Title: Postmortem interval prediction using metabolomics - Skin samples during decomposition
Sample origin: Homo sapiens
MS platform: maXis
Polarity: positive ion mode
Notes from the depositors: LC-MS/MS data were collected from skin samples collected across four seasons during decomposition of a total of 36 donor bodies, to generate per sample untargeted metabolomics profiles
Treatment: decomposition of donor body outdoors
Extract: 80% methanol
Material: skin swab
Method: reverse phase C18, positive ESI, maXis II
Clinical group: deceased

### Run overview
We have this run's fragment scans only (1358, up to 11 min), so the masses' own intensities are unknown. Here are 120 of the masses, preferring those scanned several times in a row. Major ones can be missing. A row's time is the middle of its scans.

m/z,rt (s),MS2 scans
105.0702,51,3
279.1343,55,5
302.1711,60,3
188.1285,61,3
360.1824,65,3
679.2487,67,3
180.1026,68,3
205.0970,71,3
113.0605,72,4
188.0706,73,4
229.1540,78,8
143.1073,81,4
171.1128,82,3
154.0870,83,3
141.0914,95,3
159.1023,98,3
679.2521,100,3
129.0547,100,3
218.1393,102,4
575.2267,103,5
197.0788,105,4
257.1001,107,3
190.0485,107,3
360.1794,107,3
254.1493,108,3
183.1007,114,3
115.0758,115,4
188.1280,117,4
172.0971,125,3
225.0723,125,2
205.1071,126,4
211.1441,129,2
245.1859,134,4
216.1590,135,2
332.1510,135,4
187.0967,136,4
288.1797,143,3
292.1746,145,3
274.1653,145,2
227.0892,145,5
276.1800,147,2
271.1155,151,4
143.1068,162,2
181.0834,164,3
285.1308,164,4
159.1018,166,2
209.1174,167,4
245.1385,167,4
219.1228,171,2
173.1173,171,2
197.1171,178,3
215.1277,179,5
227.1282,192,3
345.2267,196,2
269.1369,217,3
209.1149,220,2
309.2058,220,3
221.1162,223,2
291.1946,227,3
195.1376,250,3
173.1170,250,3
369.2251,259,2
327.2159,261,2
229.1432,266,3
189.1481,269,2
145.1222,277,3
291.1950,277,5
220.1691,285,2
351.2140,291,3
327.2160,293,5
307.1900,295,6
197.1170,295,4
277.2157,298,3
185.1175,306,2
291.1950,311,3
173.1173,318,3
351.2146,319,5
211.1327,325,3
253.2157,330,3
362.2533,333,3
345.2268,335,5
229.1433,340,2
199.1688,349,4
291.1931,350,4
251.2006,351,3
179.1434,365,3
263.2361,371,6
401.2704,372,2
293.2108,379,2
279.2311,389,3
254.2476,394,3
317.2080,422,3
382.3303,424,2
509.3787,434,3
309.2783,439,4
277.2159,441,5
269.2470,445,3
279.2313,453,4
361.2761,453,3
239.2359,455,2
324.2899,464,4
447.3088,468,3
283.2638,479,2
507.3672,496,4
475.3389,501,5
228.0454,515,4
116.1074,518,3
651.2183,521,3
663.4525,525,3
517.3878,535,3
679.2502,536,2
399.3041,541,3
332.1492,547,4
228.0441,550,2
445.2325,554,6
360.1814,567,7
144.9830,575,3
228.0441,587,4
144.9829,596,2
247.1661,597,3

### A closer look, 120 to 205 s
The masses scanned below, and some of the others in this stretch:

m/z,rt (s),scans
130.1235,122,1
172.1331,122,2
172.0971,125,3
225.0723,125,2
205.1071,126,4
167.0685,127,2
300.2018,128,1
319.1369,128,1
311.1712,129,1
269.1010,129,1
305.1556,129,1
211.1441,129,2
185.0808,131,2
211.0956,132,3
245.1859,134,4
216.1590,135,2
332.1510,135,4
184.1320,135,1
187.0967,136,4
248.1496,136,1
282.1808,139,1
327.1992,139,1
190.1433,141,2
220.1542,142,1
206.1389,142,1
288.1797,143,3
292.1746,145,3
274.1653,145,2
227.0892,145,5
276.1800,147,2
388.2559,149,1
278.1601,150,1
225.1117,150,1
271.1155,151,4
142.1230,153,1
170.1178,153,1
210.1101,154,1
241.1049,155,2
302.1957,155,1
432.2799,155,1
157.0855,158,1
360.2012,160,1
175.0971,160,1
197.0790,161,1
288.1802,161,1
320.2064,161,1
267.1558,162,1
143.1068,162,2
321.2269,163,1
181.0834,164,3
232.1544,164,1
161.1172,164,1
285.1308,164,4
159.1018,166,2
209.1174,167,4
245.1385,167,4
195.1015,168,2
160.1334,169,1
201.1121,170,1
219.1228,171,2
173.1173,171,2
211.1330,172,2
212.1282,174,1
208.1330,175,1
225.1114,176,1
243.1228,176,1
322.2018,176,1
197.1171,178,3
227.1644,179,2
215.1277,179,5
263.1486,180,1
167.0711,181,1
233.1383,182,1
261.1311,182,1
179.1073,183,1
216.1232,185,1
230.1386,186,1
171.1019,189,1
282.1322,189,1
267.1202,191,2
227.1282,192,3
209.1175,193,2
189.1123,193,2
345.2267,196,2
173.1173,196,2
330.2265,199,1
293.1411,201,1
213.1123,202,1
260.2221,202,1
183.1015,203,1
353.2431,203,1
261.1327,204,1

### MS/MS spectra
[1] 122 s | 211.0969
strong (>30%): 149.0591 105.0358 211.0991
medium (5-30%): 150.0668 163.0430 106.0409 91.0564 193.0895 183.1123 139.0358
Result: Likely 2-(2-Hydroxyethoxy)ethyl benzoate, O=C(OCCOCCO)c1ccccc1 (C11H14O4, [M+H]+). Estimated probability 0.77. Class: Benzene and substituted derivatives. A better scan would help confirm this.
Fragment ions: 211.0991 C11H15O4+ precursor | 149.0591 C9H9O2+ (piece *CCOC(=O)c1ccccc1)
Ranked candidates for C11H14O4 [M+H]+: 2-(2-Hydroxyethoxy)ethyl benzoate, O=C(OCCOCCO)c1ccccc1 (0.77) | something else (0.23)

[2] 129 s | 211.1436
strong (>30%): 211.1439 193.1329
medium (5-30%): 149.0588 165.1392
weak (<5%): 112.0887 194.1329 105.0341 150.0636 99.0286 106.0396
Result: Ion C11H19N2O2+, likely [M+H]+ of C11H18N2O2; structure open. Estimated probability 0.93.
Fragment ions: 211.1439 C11H19N2O2+ precursor | 193.1329 C11H17N2O+ (loss of H2O) | 165.1392 C10H17N2+ (loss of CH2O2) | 105.0341 C7H5O+
Ranked candidates for C11H18N2O2 [M+H]+: 8-(1H-imidazol-5-yl)octanoic acid, O=C(O)CCCCCCCc1cnc[nH]1 (0.38) | something else (0.62)

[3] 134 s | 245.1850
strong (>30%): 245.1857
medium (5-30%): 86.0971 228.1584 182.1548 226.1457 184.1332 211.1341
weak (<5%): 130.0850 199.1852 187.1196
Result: Ion formula C12H25N2O3+; adduct and structure open. Estimated probability 0.98.
Fragment ions: 245.1857 C12H25N2O3+ precursor | 228.1584 C12H22NO3+ (loss of NH3) | 184.1332 C10H18NO2+ (loss of C2H7NO) | 182.1548 C11H20NO+ (loss of CH5NO2) | 130.0850 C6H12NO2+ | 86.0971 C5H12N+

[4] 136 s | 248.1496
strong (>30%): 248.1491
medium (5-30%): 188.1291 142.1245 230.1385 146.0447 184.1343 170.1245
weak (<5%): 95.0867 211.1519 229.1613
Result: Ion formula probably C11H22NO5+. Estimated probability 0.58.
Fragment ions: 248.1491 C11H22NO5+ precursor | 230.1385 C11H20NO4+ (loss of H2O) | 188.1291 C9H18NO3+ (loss of C2H4O2) | 184.1343 C10H18NO2+ (loss of CH2O2 + H2O) | 146.0447 C5H8NO4+ | 142.1245 C8H16NO+ | 95.0867 C7H11+

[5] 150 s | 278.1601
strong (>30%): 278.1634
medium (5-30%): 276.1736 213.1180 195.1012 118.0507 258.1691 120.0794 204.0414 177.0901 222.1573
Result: No confident match or formula.

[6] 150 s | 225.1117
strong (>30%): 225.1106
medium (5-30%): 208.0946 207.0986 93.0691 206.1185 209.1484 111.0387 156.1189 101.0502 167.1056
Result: Ion formula probably C12H17O4+. This spectrum alone may not be enough to confirm it.

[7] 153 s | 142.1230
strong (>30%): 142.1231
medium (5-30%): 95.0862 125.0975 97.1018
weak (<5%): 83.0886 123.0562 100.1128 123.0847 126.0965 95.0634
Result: Ion formula probably C8H16NO+. Estimated probability 0.84.
Fragment ions: 142.1231 C8H16NO+ precursor | 125.0975 C8H13O+ (loss of NH3) | 100.1128 C6H14N+ (loss of C2H2O) | 97.1018 C7H13+ (loss of CH3NO) | 95.0862 C7H11+ (loss of CH5NO)
Ranked candidates for C8H15NO [M+H]+: 1-methyl-2-oxabicyclo[2.2.2]octan-4-amine, CC12CCC(N)(CC1)CO2 (0.07) | 4-(oxolan-3-yl)but-3-en-1-amine, NCCC=CC1CCOC1 (0.04) | something else (0.89)

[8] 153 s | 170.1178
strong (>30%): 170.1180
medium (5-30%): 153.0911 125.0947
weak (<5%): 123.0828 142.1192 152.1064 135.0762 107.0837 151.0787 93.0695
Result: Ion formula C9H16NO2+; adduct and structure open. Estimated probability 0.94.
Fragment ions: 170.1180 C9H16NO2+ precursor | 153.0911 C9H13O2+ (loss of NH3) | 152.1064 C9H14NO+ (loss of H2O) | 125.0947 C8H13O+ (loss of CH3NO) | 93.0695 C7H9+ (loss of C2H7NO2)
Ranked candidates: 8-amino-7-oxononanoic acid, CC(N)C(=O)CCCCCC(=O)O as [M+H-H2O]+ (0.07) | 1-(aminomethyl)-5-methyl-8-oxabicyclo[3.2.1]octan-3-one, CC12CCC(CN)(CC(=O)C1)O2 as [M+H]+ (0.04) | something else (0.89)

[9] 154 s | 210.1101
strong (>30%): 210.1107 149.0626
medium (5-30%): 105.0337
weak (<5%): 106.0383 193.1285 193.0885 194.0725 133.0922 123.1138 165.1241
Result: Ion formula C11H16NO3+; adduct and structure open. A better scan would help confirm this.

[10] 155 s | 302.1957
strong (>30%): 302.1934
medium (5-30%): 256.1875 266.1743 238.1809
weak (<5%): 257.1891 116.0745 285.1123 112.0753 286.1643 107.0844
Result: Ion formula probably C15H28NO5+.

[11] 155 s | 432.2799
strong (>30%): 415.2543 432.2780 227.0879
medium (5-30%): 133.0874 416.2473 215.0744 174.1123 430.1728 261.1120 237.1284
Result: Ion formula probably C18H42NO10+. This ion alone may not settle the call. Estimated probability 0.86.
Fragment ions: 432.2780 C18H42NO10+ precursor | 416.2473 C17H38NO10+ (loss of CH4) | 415.2543 C18H39O10+ (loss of NH3) | 237.1284 C17H17O+ | 215.0744 C6H15O8+ | 174.1123 C8H16NO3+ | 133.0874 C6H13O3+

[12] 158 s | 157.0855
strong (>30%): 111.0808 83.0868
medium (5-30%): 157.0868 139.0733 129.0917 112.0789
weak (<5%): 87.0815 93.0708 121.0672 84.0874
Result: Ion C8H13O3+, likely [M+H]+ of C8H12O3; structure open. Estimated probability 0.89.
Fragment ions: 157.0868 C8H13O3+ precursor | 129.0917 C7H13O2+ (loss of CO) | 111.0808 C7H11O+ (loss of CH2O2) | 87.0815 C5H11O+ (loss of C3H2O2) | 83.0868 C6H11+ (loss of C2H2O3)
Ranked candidates for C8H12O3 [M+H]+: 3,3,5-trimethyloxane-2,6-dione, CC1CC(C)(C)C(=O)OC1=O (0.11) | something else (0.89)

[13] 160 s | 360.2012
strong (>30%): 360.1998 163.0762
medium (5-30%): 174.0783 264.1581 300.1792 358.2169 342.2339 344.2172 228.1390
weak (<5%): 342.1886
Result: Mass differences fit C2H4O2 to 300.1792.

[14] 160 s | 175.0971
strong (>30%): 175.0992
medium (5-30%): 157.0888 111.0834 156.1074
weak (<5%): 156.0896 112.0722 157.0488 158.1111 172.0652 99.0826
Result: Ion formula probably C8H15O4+. A better scan would help confirm this.

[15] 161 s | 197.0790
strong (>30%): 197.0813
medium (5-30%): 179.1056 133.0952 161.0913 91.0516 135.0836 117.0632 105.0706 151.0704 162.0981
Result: Ion formula probably C10H13O4+. A better scan would help confirm this.

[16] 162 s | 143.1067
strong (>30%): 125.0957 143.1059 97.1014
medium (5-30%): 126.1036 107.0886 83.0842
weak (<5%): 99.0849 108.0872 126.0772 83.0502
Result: Ion formula C8H15O2+; adduct and structure open. Estimated probability 1.00.
Fragment ions: 143.1059 C8H15O2+ precursor | 125.0957 C8H13O+ (loss of H2O) | 97.1014 C7H13+ (loss of CH2O2) | 83.0842 C6H11+ (loss of C2H4O2)

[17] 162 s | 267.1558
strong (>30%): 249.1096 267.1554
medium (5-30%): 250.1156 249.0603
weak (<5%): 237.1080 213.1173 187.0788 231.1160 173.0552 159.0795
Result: Ion formula probably C15H23O4+. A better scan would help confirm this. Some main peaks are unassigned, so the spectrum may be mixed.

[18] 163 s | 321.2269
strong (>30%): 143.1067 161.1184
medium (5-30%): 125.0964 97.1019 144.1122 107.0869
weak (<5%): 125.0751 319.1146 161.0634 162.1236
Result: Ion formula C16H33O6+; adduct and structure open. Estimated probability 0.99.
Fragment ions: 161.1184 C8H17O3+ | 143.1067 C8H15O2+ | 125.0964 C8H13O+ | 107.0869 C8H11+ | 97.1019 C7H13+

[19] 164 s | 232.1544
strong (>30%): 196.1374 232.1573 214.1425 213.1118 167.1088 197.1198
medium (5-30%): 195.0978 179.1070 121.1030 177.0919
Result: Ion formula probably C11H22NO4+.

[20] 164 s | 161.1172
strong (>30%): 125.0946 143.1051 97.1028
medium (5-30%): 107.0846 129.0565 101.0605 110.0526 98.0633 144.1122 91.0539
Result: Ion C8H17O3+, likely [M+H]+ of C8H16O3; structure open. Estimated probability 0.94.
Fragment ions: 143.1051 C8H15O2+ (loss of H2O) | 125.0946 C8H13O+ (loss of 2 H2O) | 107.0846 C8H11+ (loss of 3 H2O) | 101.0605 C5H9O2+ (loss of C3H8O) | 97.1028 C7H13+ (loss of CH2O2 + H2O) | 91.0539 C7H7+
Ranked candidates for C8H16O3 [M+H]+: 3-Hydroxyoctanoic acid, CCCCCC(O)CC(=O)O (0.39) | 7-Hydroxyoctanoic acid, CC(O)CCCCCC(=O)O (0.17) | 8-Hydroxyoctanoic acid, O=C(O)CCCCCCCO (0.15) | 4-hydroxy-octanoic acid, CCCCC(O)CCC(=O)O (0.04) | something else (0.25)

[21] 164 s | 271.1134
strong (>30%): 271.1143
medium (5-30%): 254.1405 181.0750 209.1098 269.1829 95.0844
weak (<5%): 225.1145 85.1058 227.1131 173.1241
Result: Ion formula probably C11H20NaO6+. This ion alone may not settle the call.

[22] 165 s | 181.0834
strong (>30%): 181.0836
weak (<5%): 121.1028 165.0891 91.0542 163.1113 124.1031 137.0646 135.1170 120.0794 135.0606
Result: No confident match or formula.

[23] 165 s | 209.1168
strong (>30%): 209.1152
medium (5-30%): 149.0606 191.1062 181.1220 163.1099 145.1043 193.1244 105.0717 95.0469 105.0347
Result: Ion formula C12H17O3+; adduct and structure open.

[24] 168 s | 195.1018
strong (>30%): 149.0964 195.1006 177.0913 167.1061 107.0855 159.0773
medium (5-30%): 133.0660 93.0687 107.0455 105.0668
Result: Ion formula C11H15O3+; adduct and structure open. Estimated probability 1.00.
Fragment ions: 195.1006 C11H15O3+ precursor | 177.0913 C11H13O2+ (loss of H2O) | 167.1061 C10H15O2+ (loss of CO) | 149.0964 C10H13O+ (loss of CH2O2) | 133.0660 C9H9O+ (loss of C2H6O2) | 107.0855 C8H11+ (loss of C3H4O3) | 93.0687 C7H9+

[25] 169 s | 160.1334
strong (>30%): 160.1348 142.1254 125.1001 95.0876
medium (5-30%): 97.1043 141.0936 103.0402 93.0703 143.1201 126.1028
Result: Ion formula C8H18NO2+; adduct and structure open.

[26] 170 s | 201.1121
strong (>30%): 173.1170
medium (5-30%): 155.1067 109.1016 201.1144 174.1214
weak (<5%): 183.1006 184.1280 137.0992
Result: Ion formula C10H17O4+; adduct and structure open. Estimated probability 0.99.
Fragment ions: 201.1144 C10H17O4+ precursor | 183.1006 C10H15O3+ (loss of H2O) | 173.1170 C9H17O3+ (loss of CO) | 155.1067 C9H15O2+ (loss of CH2O2) | 109.1016 C8H13+ (loss of C2H4O4)

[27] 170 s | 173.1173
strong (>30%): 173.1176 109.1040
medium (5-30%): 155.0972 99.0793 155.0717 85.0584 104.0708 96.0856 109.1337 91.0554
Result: Ion C9H17O3+, likely [M+H]+ of C9H16O3; structure open.

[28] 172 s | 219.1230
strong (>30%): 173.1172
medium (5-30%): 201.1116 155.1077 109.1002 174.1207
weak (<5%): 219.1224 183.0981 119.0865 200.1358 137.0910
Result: Ion C10H19O5+, likely [M+H]+ of C10H18O5; structure open. Estimated probability 0.98.
Fragment ions: 219.1224 C10H19O5+ precursor | 201.1116 C10H17O4+ (loss of H2O) | 173.1172 C9H17O3+ (loss of CH2O2) | 155.1077 C9H15O2+ (loss of CH2O2 + H2O) | 109.1002 C8H13+
Ranked candidates for C10H18O5 [M+H]+: 2-Hydroxydecanedioic acid, O=C(O)CCCCCCCC(O)C(=O)O (0.29) | something else (0.71)

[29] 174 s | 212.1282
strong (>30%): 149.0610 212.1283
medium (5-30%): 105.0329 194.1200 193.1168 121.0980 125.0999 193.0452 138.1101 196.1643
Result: Ion formula probably C11H18NO3+. Estimated probability 0.88.
Fragment ions: 212.1283 C11H18NO3+ precursor | 149.0610 C9H9O2+ | 105.0329 C7H5O+

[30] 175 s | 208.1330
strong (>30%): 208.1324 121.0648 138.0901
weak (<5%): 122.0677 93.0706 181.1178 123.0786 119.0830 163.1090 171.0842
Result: Ion formula C12H18NO2+; adduct and structure open. Estimated probability 1.00.
Fragment ions: 208.1324 C12H18NO2+ precursor | 138.0901 C8H12NO+ (loss of C4H6O) | 121.0648 C8H9O+ (loss of C4H9NO) | 93.0706 C7H9+

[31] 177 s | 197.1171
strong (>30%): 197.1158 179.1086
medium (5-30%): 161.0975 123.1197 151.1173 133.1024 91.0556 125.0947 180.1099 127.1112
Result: Ion formula C11H17O3+; adduct and structure open. Estimated probability 0.99.
Fragment ions: 197.1158 C11H17O3+ precursor | 179.1086 C11H15O2+ (loss of H2O) | 161.0975 C11H13O+ (loss of 2 H2O) | 133.1024 C10H13+ (loss of CH2O2 + H2O) | 127.1112 C8H15O+ (loss of C3H2O2) | 125.0947 C8H13O+ (loss of C3H4O2) | 91.0556 C7H7+
Ranked candidates for C11H16O3 [M+H]+: Loliolide, CC1(C)CC(O)CC2(C)OC(=O)C=C12 (0.20) | 2-(7,7-dimethyl-2-oxo-1-bicyclo[2.2.1]heptanyl)acetic acid, CC1(C)C2CCC1(CC(=O)O)C(=O)C2 (0.04) | CC1(C)CC(O)CC2(C)OC1=CC2=O (0.04) | something else (0.72)

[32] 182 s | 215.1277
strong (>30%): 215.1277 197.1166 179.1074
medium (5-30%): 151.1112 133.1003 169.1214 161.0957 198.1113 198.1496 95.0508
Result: Ion formula C11H19O4+; adduct and structure open. Estimated probability 1.00.
Fragment ions: 215.1277 C11H19O4+ precursor | 197.1166 C11H17O3+ (loss of H2O) | 179.1074 C11H15O2+ (loss of 2 H2O) | 169.1214 C10H17O2+ (loss of CH2O2) | 161.0957 C11H13O+ (loss of 3 H2O) | 151.1112 C10H15O+ (loss of CH2O2 + H2O) | 133.1003 C10H13+ | 95.0508 C6H7O+

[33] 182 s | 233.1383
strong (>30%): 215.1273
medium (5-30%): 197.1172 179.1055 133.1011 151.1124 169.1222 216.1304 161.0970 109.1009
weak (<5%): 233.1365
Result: Ion C11H21O5+, likely [M+H]+ of C11H20O5; structure open. Estimated probability 0.99.
Fragment ions: 233.1365 C11H21O5+ precursor | 215.1273 C11H19O4+ (loss of H2O) | 197.1172 C11H17O3+ (loss of 2 H2O) | 179.1055 C11H15O2+ (loss of 3 H2O) | 169.1222 C10H17O2+ (loss of CH2O2 + H2O) | 161.0970 C11H13O+ | 151.1124 C10H15O+ | 133.1011 C10H13+ | 109.1009 C8H13+
Ranked candidates for C11H20O5 [M+H]+: 3-hydroxyundecanedioic acid, O=C(O)CCCCCCCC(O)CC(=O)O (0.19) | something else (0.81)

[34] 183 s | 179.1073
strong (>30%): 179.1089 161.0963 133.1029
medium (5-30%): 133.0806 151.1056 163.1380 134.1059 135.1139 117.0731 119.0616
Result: Ion formula C11H15O2+; adduct and structure open. Possibly formed in the source. Estimated probability 0.90.
Fragment ions: 161.0963 C11H13O+ (loss of H2O) | 133.1029 C10H13+ (loss of CH2O2)

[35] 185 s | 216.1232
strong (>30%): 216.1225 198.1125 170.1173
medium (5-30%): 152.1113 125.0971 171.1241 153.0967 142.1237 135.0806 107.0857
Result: Ion C10H18NO4+, likely [M+H]+ of C10H17NO4; structure open. Estimated probability 0.80.
Fragment ions: 216.1225 C10H18NO4+ precursor | 198.1125 C10H16NO3+ (loss of H2O) | 170.1173 C9H16NO2+ (loss of CH2O2) | 142.1237 C8H16NO+ (loss of C2H2O3) | 135.0806 C9H11O+ | 125.0971 C8H13O+ (loss of C2H5NO3) | 107.0857 C8H11+

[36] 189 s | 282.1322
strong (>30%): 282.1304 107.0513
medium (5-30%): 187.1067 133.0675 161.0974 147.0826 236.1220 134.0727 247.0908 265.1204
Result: Unknown.

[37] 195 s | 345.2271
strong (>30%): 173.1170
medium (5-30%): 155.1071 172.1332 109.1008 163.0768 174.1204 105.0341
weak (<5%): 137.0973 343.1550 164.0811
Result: Ion formula C18H33O6+; adduct and structure open. Estimated probability 0.96.
Fragment ions: 173.1170 C9H17O3+ | 163.0768 C10H11O2+ | 155.1071 C9H15O2+ | 109.1008 C8H13+ | 105.0341 C7H5O+

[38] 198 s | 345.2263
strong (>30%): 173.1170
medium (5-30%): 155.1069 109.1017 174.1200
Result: Ion formula C18H33O6+; adduct and structure open. Estimated probability 0.96.
Fragment ions: 173.1170 C9H17O3+ | 155.1069 C9H15O2+ | 109.1017 C8H13+

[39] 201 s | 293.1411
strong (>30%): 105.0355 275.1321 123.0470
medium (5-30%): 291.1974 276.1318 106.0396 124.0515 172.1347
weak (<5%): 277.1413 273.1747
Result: Mass differences fit H2O to 275.1321. Ranked ion formulas (unconfirmed): C13H25O5S+, score 0.32.

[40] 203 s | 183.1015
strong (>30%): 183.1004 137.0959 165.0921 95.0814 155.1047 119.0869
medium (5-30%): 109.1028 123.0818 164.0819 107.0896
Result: Ion formula C10H15O3+; adduct and structure open. Estimated probability 1.00.
Fragment ions: 183.1004 C10H15O3+ precursor | 165.0921 C10H13O2+ (loss of H2O) | 137.0959 C9H13O+ (loss of CH2O2) | 123.0818 C8H11O+ (loss of C2H4O2) | 119.0869 C9H11+ (loss of CH2O2 + H2O) | 109.1028 C8H13+ (loss of C2H2O3)

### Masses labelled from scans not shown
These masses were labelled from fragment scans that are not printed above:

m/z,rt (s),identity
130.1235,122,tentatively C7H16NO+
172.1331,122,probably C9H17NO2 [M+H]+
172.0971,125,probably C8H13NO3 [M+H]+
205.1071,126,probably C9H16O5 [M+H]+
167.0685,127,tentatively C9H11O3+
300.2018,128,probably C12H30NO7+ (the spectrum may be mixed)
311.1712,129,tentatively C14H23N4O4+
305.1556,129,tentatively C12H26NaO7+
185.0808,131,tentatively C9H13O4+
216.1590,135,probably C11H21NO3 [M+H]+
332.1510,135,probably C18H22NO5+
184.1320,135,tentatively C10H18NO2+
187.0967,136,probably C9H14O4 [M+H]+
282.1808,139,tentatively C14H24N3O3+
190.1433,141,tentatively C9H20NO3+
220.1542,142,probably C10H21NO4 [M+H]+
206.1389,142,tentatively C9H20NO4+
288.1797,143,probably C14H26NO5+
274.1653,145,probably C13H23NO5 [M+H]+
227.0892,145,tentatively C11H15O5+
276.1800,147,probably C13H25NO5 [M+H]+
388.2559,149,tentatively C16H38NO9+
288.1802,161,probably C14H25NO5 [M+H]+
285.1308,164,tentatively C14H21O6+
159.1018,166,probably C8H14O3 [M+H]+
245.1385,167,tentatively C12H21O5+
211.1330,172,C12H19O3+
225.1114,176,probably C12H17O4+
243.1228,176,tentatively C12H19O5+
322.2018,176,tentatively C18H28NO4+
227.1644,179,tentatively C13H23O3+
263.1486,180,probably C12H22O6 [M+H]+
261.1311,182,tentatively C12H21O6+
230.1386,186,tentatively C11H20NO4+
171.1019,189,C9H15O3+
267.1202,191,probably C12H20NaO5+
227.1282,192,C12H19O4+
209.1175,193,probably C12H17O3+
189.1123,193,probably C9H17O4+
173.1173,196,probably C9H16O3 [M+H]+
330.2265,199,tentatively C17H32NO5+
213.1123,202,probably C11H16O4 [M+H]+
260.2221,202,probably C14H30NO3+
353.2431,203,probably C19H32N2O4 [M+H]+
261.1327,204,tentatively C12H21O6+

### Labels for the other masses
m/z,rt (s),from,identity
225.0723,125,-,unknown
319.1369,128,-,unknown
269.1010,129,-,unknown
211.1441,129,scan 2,probably C11H18N2O2 [M+H]+
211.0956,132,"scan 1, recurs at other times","likely 2-(2-Hydroxyethoxy)ethyl benzoate, C11H14O4 [M+H]+, usually a lab contaminant (perhaps background, or a peak's tail)"
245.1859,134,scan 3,C12H25N2O3+
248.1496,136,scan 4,tentatively C11H22NO5+
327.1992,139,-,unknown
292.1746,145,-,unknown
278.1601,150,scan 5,unknown
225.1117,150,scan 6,tentatively C12H17O4+
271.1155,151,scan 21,tentatively C11H20NaO6+
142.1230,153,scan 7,tentatively C8H16NO+
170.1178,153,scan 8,C9H16NO2+
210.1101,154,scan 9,probably C11H16NO3+
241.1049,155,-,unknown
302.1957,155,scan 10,tentatively C15H28NO5+
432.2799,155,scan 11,tentatively C18H42NO10+
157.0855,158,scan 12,probably C8H12O3 [M+H]+
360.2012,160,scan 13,unknown
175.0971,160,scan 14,tentatively C8H15O4+
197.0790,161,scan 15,tentatively C10H13O4+
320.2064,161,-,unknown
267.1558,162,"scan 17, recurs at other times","tentatively C15H23O4+ (the spectrum may be mixed) (perhaps background, or a peak's tail)"
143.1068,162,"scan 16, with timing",probably [M+H-H2O]+ of the molecule that gives 161.1172 (C8H16O3)
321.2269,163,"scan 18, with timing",probably [2M+H]+ of the molecule that gives 161.1172 (C8H16O3)
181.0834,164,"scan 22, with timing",probably [M+Na]+ of the molecule that gives 159.1018 (C8H14O3)
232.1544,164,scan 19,tentatively C11H22NO4+
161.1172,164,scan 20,probably C8H16O3 [M+H]+
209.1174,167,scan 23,probably C12H17O3+
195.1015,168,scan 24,C11H15O3+
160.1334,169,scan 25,probably C8H18NO2+
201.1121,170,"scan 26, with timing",probably [M+H-H2O]+ of the molecule that gives 219.1228 (C10H18O5)
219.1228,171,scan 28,probably C10H18O5 [M+H]+
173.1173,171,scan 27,probably C9H16O3 [M+H]+
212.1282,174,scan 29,tentatively C11H18NO3+
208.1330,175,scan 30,C12H18NO2+
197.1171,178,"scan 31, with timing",probably [M+H-2H2O]+ of the molecule that gives 233.1383 (C11H20O5)
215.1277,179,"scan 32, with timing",probably [M+H-H2O]+ of the molecule that gives 233.1383 (C11H20O5)
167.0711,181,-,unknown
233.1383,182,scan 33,probably C11H20O5 [M+H]+
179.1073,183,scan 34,C11H15O2+
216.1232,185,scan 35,probably C10H17NO4 [M+H]+
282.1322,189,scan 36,unknown
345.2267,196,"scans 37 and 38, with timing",probably [2M+H]+ of the molecule that gives 173.1173 (C9H16O3)
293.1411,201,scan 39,unknown
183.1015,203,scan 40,C10H15O3+

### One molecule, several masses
- At 164 s, 3 masses probably come from one molecule, C8H16O3: 161.1172 [M+H]+, 143.1068 [M+H-H2O]+ and 321.2269 [2M+H]+.
- At 166 s, 2 masses probably come from one molecule, C8H14O3: 159.1018 [M+H]+ and 181.0834 [M+Na]+.
- At 171 s, 2 masses probably come from one molecule, C10H18O5: 219.1228 [M+H]+ and 201.1121 [M+H-H2O]+.
- At 182 s, 3 masses probably come from one molecule, C11H20O5: 233.1383 [M+H]+, 215.1277 [M+H-H2O]+ and 197.1171 [M+H-2H2O]+.
- At 196 s, 2 masses probably come from one molecule, C9H16O3: 173.1173 [M+H]+ and 345.2267 [2M+H]+.